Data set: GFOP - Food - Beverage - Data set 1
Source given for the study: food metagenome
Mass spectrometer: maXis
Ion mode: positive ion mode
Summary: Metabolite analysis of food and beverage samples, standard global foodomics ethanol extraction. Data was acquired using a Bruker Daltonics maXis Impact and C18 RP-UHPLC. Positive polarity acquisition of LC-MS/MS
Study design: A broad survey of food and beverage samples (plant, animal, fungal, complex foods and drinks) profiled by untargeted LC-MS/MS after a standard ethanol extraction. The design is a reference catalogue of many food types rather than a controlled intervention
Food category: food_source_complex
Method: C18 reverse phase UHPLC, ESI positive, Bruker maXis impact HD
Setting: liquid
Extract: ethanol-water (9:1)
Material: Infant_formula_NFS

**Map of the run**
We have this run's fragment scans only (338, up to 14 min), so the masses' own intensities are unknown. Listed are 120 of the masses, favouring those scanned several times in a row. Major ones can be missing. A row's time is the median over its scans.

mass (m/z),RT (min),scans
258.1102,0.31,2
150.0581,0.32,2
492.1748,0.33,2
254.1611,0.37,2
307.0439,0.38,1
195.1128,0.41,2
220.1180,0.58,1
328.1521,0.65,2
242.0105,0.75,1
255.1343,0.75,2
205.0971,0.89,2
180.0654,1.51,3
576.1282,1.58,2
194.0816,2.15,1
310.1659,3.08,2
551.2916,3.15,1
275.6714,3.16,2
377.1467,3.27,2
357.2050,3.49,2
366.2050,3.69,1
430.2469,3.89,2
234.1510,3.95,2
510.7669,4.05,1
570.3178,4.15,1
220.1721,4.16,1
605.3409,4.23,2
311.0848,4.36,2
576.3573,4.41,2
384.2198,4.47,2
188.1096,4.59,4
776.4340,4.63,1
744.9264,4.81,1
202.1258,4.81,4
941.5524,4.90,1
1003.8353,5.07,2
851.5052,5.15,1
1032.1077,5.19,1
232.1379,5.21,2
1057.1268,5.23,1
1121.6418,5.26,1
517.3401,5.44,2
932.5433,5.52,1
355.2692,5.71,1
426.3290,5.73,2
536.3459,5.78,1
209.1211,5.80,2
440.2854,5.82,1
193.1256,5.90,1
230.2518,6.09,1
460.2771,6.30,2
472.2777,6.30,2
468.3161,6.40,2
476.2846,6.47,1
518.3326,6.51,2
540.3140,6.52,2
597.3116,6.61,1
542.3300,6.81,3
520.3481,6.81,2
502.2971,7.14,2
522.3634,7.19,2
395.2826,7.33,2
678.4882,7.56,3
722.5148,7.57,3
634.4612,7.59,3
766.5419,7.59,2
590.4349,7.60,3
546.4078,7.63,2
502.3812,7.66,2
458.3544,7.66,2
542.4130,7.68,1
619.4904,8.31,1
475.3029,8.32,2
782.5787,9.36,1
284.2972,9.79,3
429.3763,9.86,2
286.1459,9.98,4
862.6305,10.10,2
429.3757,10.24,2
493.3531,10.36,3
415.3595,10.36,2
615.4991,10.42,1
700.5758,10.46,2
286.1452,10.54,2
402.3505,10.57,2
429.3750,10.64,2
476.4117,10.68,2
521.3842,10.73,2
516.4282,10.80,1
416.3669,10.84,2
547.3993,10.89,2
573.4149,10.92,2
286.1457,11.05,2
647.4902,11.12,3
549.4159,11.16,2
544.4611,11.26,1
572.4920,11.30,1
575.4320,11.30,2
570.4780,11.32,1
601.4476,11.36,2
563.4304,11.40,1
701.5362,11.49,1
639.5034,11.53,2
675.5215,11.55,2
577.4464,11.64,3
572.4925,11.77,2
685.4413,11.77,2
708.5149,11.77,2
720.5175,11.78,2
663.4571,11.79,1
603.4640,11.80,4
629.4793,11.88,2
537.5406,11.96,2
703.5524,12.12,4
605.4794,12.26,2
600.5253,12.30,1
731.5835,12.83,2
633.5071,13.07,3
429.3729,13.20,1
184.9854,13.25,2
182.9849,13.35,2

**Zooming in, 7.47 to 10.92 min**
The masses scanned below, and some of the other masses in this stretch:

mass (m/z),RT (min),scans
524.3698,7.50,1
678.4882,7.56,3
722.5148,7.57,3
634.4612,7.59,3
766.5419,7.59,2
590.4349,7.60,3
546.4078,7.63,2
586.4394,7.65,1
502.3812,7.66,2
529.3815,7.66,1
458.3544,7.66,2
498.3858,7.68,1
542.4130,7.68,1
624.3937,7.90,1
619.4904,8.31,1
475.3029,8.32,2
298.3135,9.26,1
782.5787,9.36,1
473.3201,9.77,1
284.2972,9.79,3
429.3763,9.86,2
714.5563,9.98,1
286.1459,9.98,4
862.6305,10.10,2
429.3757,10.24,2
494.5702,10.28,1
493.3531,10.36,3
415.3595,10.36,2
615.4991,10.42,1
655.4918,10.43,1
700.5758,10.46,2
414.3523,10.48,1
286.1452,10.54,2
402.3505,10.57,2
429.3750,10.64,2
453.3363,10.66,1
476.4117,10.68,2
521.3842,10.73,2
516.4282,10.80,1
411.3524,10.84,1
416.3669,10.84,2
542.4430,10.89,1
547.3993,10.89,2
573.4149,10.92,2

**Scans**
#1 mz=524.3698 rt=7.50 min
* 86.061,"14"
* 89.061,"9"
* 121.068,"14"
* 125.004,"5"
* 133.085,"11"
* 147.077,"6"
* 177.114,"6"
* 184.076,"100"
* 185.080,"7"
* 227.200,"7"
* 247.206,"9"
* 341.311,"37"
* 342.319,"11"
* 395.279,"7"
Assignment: The ion is C26H55NO7P+.
Assigned peaks: 86.061: C4H8NO+; 227.200: C14H27O2+; 247.206: C17H27O+; 342.319: C24H40N+

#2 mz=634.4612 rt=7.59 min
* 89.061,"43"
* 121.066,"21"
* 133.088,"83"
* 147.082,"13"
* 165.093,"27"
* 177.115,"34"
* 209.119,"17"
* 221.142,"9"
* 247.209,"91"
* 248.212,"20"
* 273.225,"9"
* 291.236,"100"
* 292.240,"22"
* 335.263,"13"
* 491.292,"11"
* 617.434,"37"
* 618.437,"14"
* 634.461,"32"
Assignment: The ion is C33H64NO10+. Class: Phenol ethers. This scan alone may not settle the call.
Assigned peaks: 89.061: C4H9O2+; 121.066: C8H9O+; 133.088: C6H13O3+; 147.082: C10H11O+; 165.093: C10H13O2+; 209.119: C12H17O3+; 247.209: C17H27O+; 273.225: C19H29O+; 291.236: C19H31O2+; 491.292: C24H43O10+; 617.434: C33H61O10+ (NH3 lost)

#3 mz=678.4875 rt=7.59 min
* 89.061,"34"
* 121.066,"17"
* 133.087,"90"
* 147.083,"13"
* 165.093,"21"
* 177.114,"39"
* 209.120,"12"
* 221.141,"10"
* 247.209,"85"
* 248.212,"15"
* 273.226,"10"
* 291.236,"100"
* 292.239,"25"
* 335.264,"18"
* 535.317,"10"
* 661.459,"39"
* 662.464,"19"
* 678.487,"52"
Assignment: C35H68NO11+; most likely C35H64O11 as [M+NH4]+. No structure assigned. This scan alone may not settle the call.
Assigned peaks: 89.061: C4H9O2+; 121.066: C8H9O+; 133.087: C6H13O3+; 165.093: C10H13O2+; 177.114: C8H17O4+; 209.120: C12H17O3+; 535.317: C26H47O11+; 661.459: C35H65O11+ (NH3 lost); 678.487: C35H68NO11+ (precursor)
Structure candidates for C35H64O11 [M+NH4]+, most likely first: 0.33 CCCCCCCCCc1ccc(OCCOCCOCCOCCOCCOCCOCCOCCOCCOCCO)cc1; 0.06 CCCCCCCCCc1ccccc1OCCOCCOCCOCCOCCOCCOCCOCCOCCOCCO; 0.61 none of these

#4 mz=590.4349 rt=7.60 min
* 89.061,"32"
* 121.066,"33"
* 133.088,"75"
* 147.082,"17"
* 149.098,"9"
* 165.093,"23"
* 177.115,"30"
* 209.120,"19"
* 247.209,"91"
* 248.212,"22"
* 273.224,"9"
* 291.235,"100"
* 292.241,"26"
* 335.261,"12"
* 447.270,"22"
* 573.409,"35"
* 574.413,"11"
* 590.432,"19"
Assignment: The ion is C31H60NO9+.
Assigned peaks: 121.066: C8H9O+; 147.082: C10H11O+; 149.098: C10H13O+; 273.224: C19H29O+; 291.235: C19H31O2+; 590.432: C31H60NO9+ (precursor)

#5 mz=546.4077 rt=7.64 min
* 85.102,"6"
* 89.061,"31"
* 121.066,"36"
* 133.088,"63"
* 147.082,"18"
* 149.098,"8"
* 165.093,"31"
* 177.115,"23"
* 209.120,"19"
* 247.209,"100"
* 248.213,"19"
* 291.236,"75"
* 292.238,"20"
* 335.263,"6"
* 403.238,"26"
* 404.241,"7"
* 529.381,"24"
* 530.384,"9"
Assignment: Ion formula probably C29H56NO8+. This scan alone may not settle the call.
Assigned peaks: 85.102: C6H13+; 121.066: C8H9O+; 147.082: C10H11O+; 149.098: C10H13O+; 165.093: C10H13O2+; 247.209: C17H27O+; 403.238: C20H35O8+; 529.381: C29H53O8+ (NH3 lost)

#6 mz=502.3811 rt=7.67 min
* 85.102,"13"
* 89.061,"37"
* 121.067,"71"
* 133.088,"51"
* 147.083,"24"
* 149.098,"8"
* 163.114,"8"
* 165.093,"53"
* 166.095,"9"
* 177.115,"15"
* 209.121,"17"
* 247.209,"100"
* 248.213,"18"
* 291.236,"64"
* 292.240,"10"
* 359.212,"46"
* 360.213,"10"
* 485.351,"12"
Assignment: C27H52NO7+; most likely C27H48O7 as [M+NH4]+. No structure assigned. This scan alone may not settle the call.
Assigned peaks: 85.102: C6H13+; 121.067: C8H9O+; 149.098: C10H13O+; 163.114: C11H15O+; 165.093: C10H13O2+; 247.209: C17H27O+; 485.351: C27H49O7+ (NH3 lost)
Structure candidates for C27H48O7 [M+NH4]+, most likely first: 0.23 CCCCCCCCCc1ccc(OCCOCCOCCOCCOCCOCCO)cc1; 0.18 CCCCCCC(C)(C)c1ccc(OCCOCCOCCOCCOCCOCCO)cc1; 0.59 none of these

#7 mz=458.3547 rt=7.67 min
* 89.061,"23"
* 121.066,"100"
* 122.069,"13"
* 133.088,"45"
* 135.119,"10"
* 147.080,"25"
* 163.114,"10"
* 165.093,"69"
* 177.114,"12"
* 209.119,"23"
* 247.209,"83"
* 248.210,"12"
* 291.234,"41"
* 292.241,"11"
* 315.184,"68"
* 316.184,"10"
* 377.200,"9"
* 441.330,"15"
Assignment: Tentatively CCCCCCC(C)(C)c1ccc(OCCOCCOCCOCCOCCO)cc1 or a related isomer (C25H44O6, [M+NH4]+). Class: Benzene and substituted derivatives.
Assigned peaks: 121.066: C8H9O+; 135.119: C10H15+; 147.080: C10H11O+; 163.114: C11H15O+; 165.093: C10H13O2+; 209.119: C12H17O3+; 315.184: C16H27O6+
Structure candidates for C25H44O6 [M+NH4]+, most likely first: 0.43 CCCCCCC(C)(C)c1ccc(OCCOCCOCCOCCOCCO)cc1; 0.11 CCCCCCCCCc1ccc(OCCOCCOCCOCCOCCO)cc1; 0.04 CCCCCC(C)(CC)c1ccc(OCCOCCOCCOCCOCCO)cc1; 0.04 CCC(C)CCC(CC)c1ccc(OCCOCCOCCOCCOCCO)cc1; 0.38 none of these

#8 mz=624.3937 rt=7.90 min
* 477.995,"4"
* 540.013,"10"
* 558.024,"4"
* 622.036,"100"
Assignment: Ion formula probably C30H59NO10P+. This scan alone may not settle the call. Much of the strong signal is not assigned to this ion.

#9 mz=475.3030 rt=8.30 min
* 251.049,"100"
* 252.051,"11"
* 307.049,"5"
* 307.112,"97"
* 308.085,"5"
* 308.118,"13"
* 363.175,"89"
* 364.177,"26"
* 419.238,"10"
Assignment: Ion formula probably C28H44O4P+. This scan alone may not settle the call.
Assigned peaks: 307.112: C16H20O4P+; 363.175: C20H28O4P+; 419.238: C24H36O4P+ (C4H8 lost)
Structure candidates for C28H43O4P [M+H]+, most likely first: 0.24 bis(2,4-ditert-butylphenyl) hydrogen phosphate, CC(C)(C)c1ccc(OP(=O)(O)Oc2ccc(C(C)(C)C)cc2C(C)(C)C)c(C(C)(C)C)c1; 0.04 bis(2,6-ditert-butylphenyl) hydrogen phosphate, CC(C)(C)c1cccc(C(C)(C)C)c1OP(=O)(O)Oc1c(C(C)(C)C)cccc1C(C)(C)C; 0.72 none of these

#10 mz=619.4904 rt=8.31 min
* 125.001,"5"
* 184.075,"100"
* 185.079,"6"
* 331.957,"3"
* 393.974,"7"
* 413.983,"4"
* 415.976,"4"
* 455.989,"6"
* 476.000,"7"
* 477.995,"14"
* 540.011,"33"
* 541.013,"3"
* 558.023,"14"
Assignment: C33H68N2O6P+; most likely C33H67N2O6P as [M+H]+. No structure assigned. Class: Sphingolipids.
Assigned peaks: 125.001: C2H6O4P+

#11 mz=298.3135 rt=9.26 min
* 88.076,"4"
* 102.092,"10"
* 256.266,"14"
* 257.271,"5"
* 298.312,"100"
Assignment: C19H40NO+; most likely C19H39NO as [M+H]+. No structure assigned. Class: Fatty Acyls. This scan alone may not settle the call.
Assigned peaks: 88.076: C4H10NO+; 102.092: C5H12NO+; 256.266: C16H34NO+ (C3H6 lost); 298.312: C19H40NO+ (precursor)

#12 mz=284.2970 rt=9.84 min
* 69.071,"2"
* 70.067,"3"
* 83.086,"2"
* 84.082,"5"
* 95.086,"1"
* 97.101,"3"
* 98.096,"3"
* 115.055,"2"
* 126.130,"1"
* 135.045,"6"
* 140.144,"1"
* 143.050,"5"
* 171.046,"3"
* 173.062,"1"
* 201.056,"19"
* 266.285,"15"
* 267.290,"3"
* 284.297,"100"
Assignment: C18H38NO+; most likely C18H37NO as [M+H]+. No structure assigned.

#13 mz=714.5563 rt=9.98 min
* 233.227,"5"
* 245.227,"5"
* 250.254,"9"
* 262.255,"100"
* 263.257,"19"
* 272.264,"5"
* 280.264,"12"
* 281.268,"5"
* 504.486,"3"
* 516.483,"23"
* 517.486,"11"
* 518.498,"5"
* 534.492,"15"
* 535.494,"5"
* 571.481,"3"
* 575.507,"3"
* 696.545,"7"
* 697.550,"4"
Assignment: Tentatively the lipid HexCer 34:2;O3 (C40H75NO9, [M+H]+).
Assigned peaks: 233.227: C17H29+; 245.227: C18H29+; 250.254: C17H32N+; 262.255: C18H32N+; 280.264: C18H34NO+; 516.483: C34H62NO2+; 518.498: C34H64NO2+; 534.492: C34H64NO3+; 696.545: C40H74NO8+ (H2O lost)

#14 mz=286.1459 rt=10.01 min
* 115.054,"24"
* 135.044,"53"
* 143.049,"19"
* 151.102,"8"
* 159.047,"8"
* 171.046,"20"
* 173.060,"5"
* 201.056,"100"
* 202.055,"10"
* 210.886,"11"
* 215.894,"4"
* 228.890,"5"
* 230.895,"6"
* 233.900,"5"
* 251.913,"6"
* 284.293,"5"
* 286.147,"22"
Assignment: The ion is C17H20NO3+. Class: Benzodioxoles.
Assigned peaks: 115.054: C9H7+; 135.044: C8H7O2+; 143.049: C10H7O+; 171.046: C11H7O2+; 173.060: C11H9O2+; 201.056: C12H9O3+ (C5H11N lost); 286.147: C17H20NO3+ (precursor)

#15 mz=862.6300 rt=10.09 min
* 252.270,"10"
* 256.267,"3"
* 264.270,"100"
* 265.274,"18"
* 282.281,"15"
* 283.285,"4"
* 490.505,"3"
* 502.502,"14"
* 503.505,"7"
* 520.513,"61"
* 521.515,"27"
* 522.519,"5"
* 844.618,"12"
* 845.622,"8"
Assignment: Tentatively the lipid Hex2Cer 34:1;O2 (C46H87NO13, [M+H]+).
Assigned peaks: 252.270: C17H34N+; 264.270: C18H34N+; 282.281: C18H36NO+; 502.502: C34H64NO+; 520.513: C34H66NO2+; 844.618: C46H86NO12+ (H2O lost)

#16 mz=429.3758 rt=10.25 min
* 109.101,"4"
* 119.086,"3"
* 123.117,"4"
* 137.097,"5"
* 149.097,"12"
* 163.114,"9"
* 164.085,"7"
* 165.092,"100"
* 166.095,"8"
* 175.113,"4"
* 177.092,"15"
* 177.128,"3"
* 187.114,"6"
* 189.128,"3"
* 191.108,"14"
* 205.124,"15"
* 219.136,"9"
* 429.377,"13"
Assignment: The ion is C29H49O2+. Class: Prenol lipids. This scan alone may not settle the call.
Assigned peaks: 123.117: C9H15+; 137.097: C9H13O+; 149.097: C10H13O+; 165.092: C10H13O2+; 177.092: C11H13O2+; 187.114: C13H15O+; 191.108: C12H15O2+; 205.124: C13H17O2+; 219.136: C14H19O2+; 429.377: C29H49O2+ (precursor)

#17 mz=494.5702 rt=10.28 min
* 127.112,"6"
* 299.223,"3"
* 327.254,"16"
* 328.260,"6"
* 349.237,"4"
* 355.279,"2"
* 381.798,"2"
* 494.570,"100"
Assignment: Ion formula probably C34H72N+. This scan alone may not settle the call.

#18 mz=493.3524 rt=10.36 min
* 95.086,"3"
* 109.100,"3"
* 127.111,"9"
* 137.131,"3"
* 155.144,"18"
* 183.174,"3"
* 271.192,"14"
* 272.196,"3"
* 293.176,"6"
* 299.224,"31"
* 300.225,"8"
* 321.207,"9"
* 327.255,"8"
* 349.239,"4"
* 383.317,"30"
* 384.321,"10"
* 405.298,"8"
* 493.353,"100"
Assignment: Ion formula probably C27H50NaO6+.
Assigned peaks: 95.086: C7H11+; 127.111: C8H15O+; 155.144: C10H19O+; 183.174: C12H23O+; 271.192: C15H27O4+; 293.176: C15H26NaO4+; 299.224: C17H31O4+; 321.207: C17H30NaO4+; 349.239: C19H34NaO4+; 493.353: C27H50NaO6+ (precursor)

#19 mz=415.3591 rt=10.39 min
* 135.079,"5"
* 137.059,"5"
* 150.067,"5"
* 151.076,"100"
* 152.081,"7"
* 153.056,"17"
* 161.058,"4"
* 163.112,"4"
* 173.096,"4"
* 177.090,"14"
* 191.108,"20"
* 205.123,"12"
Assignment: Ion formula probably C28H47O2+. Class: Prenol lipids.
Assigned peaks: 135.079: C9H11O+; 137.059: C8H9O2+; 151.076: C9H11O2+; 163.112: C11H15O+; 173.096: C12H13O+; 177.090: C11H13O2+; 191.108: C12H15O2+; 205.123: C13H17O2+
Structure candidates for C28H46O2 [M+H]+, most likely first: 0.28 CC(C)=CCCC(C)CCCC(C)CCCC1(C)CCc2cc(O)c(C)c(C)c2O1; 0.13 CC(C)=CCCC(C)CCCC(C)CCCC1(C)CCc2c(C)c(O)cc(C)c2O1; 0.59 none of these

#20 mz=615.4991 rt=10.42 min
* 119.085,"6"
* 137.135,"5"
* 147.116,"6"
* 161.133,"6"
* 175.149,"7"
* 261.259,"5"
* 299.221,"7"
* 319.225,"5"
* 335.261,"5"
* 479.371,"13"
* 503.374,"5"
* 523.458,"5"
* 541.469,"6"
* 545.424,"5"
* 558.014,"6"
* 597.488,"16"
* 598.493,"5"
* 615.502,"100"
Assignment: Ion formula probably C39H67O5+.
Assigned peaks: 119.085: C9H11+; 147.116: C11H15+; 161.133: C12H17+; 175.149: C13H19+; 261.259: C19H33+; 299.221: C17H31O4+; 319.225: C20H31O3+; 335.261: C21H35O3+; 479.371: C29H51O5+; 503.374: C31H51O5+; 545.424: C34H57O5+ (C5H10 lost); 597.488: C39H65O4+ (H2O lost); 615.502: C39H67O5+ (precursor)

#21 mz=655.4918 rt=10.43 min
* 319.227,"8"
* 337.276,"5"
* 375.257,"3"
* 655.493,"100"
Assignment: C39H68NaO6+; most likely C39H68O6 as [M+Na]+. No structure assigned. This scan alone may not settle the call.
Assigned peaks: 375.257: C23H35O4+; 655.493: C39H68NaO6+ (precursor)

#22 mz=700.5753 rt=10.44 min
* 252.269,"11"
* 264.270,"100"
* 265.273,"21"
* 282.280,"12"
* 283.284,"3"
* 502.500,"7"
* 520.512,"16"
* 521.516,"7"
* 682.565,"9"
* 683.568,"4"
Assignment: Tentatively the lipid HexCer 34:1;O2 (C40H77NO8, [M+H]+).
Assigned peaks: 252.269: C17H34N+; 264.270: C18H34N+; 282.280: C18H36NO+; 502.500: C34H64NO+; 520.512: C34H66NO2+; 682.565: C40H76NO7+ (H2O lost)

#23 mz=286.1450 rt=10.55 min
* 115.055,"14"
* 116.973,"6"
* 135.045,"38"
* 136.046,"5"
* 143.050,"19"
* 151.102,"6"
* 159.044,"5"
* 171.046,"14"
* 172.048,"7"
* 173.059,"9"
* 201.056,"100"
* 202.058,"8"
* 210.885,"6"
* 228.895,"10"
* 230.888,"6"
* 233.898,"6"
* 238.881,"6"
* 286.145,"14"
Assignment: The ion is C17H20NO3+. Class: Benzodioxoles.
Assigned peaks: 115.055: C9H7+; 135.045: C8H7O2+; 143.050: C10H7O+; 159.044: C10H7O2+; 171.046: C11H7O2+; 173.059: C11H9O2+; 201.056: C12H9O3+ (C5H11N lost); 286.145: C17H20NO3+ (precursor)

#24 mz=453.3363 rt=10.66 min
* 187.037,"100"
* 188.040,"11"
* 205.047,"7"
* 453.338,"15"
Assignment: Ion formula probably C28H46NaO3+. Another ion of the same compound would help confirm this.

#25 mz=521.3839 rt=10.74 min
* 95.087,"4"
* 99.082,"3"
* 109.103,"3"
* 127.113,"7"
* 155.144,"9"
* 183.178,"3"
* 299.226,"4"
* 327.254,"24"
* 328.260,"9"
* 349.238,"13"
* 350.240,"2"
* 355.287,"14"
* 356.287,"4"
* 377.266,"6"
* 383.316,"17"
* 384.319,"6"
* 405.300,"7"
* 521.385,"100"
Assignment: C29H54NaO6+; most likely C29H54O6 as [M+Na]+. No structure assigned. Class: Glycerolipids.
Assigned peaks: 95.087: C7H11+; 99.082: C6H11O+; 109.103: C8H13+; 127.113: C8H15O+; 155.144: C10H19O+; 349.238: C19H34NaO4+; 377.266: C21H38NaO4+; 405.300: C23H42NaO4+; 521.385: C29H54NaO6+ (precursor)

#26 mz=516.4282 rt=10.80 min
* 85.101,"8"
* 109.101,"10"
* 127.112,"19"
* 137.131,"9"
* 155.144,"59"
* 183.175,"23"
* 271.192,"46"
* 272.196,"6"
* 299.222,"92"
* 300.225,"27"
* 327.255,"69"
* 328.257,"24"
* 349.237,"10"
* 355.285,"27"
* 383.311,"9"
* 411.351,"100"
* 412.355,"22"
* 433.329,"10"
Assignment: Comes out with scan 25, and together they fit one molecule, C29H54O6, as [M+Na]+ there and [M+NH4]+ here. So this ion is probably C29H58NO6+.
Assigned peaks: 85.101: C6H13+; 109.101: C8H13+; 127.112: C8H15O+; 155.144: C10H19O+; 183.175: C12H23O+; 271.192: C15H27O4+; 299.222: C17H31O4+; 327.255: C19H35O4+; 355.285: C21H39O4+

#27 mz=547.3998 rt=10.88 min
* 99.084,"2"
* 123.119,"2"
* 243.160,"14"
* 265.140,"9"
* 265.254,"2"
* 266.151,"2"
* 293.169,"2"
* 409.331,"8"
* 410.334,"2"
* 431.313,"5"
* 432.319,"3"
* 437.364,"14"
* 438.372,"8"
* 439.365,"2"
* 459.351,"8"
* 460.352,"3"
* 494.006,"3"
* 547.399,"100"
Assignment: Ion formula probably C31H56NaO6+.
Assigned peaks: 265.140: C13H22NaO4+; 431.313: C25H44NaO4+; 459.351: C29H47O4+; 547.399: C31H56NaO6+ (precursor)

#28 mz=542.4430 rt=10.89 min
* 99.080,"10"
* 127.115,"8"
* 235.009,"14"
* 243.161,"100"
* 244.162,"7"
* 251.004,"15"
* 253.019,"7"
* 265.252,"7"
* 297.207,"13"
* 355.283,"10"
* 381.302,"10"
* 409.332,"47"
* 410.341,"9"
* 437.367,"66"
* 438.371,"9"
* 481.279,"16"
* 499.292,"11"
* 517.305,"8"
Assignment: The ion is C31H60NO6+. Class: Glycerolipids. This scan alone may not settle the call.
Assigned peaks: 99.080: C6H11O+; 243.161: C13H23O4+; 265.252: C18H33O+; 297.207: C17H29O4+; 355.283: C21H39O4+; 381.302: C23H41O4+; 409.332: C25H45O4+; 410.341: C28H44NO+

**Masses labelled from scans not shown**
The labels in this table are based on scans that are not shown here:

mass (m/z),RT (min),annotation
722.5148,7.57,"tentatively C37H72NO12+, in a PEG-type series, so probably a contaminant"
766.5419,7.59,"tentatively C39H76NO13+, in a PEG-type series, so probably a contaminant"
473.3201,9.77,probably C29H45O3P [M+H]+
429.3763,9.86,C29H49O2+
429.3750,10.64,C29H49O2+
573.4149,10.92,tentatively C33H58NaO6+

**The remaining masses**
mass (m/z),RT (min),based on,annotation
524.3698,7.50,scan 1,C26H55NO7P+
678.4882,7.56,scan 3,"probably C35H64O11 [M+NH4]+, in a PEG-type series, so probably a contaminant"
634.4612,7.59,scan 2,"probably C33H64NO10+, in a PEG-type series, so probably a contaminant"
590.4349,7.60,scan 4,"C31H60NO9+, in a PEG-type series, so probably a contaminant"
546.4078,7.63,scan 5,"tentatively C29H56NO8+, in a PEG-type series, so probably a contaminant"
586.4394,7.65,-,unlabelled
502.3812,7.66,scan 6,"probably C27H48O7 [M+NH4]+, in a PEG-type series, so probably a contaminant"
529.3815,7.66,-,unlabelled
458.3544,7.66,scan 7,"tentatively CCCCCCC(C)(C)c1ccc(OCCOCCOCCOCCOCCO)cc1 or an isomer, C25H44O6 [M+NH4]+, usually a lab contaminant"
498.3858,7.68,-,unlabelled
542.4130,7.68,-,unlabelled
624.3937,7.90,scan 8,tentatively C30H59NO10P+ (the spectrum may be mixed)
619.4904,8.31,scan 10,probably C33H67N2O6P [M+H]+
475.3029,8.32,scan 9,tentatively C28H44O4P+
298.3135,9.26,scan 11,probably C19H39NO [M+H]+
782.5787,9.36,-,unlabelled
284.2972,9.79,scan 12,probably C18H37NO [M+H]+
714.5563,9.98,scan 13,"tentatively HexCer 34:2;O3, C40H75NO9 [M+H]+"
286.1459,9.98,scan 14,C17H20NO3+
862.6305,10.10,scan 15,"tentatively Hex2Cer 34:1;O2, C46H87NO13 [M+H]+"
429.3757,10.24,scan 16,probably C29H49O2+
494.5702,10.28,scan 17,tentatively C34H72N+
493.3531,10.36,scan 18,tentatively C27H50NaO6+
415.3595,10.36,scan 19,tentatively C28H47O2+
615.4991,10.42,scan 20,tentatively C39H67O5+
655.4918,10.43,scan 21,probably C39H68O6 [M+Na]+
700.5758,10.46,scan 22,"tentatively HexCer 34:1;O2, C40H77NO8 [M+H]+"
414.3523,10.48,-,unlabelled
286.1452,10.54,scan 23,C17H20NO3+
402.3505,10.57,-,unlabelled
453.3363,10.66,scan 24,tentatively C28H46NaO3+
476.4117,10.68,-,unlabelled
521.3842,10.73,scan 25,probably C29H54O6 [M+Na]+
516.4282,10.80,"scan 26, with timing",probably [M+NH4]+ of the molecule that gives 521.3842 (C29H54O6)
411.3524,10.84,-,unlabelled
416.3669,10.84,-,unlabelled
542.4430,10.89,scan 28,probably C31H60NO6+
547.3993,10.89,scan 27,tentatively C31H56NaO6+

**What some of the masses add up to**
- At 10.73 min, 2 masses probably come from one molecule, C29H54O6: 521.3842 [M+Na]+ and 516.4282 [M+NH4]+.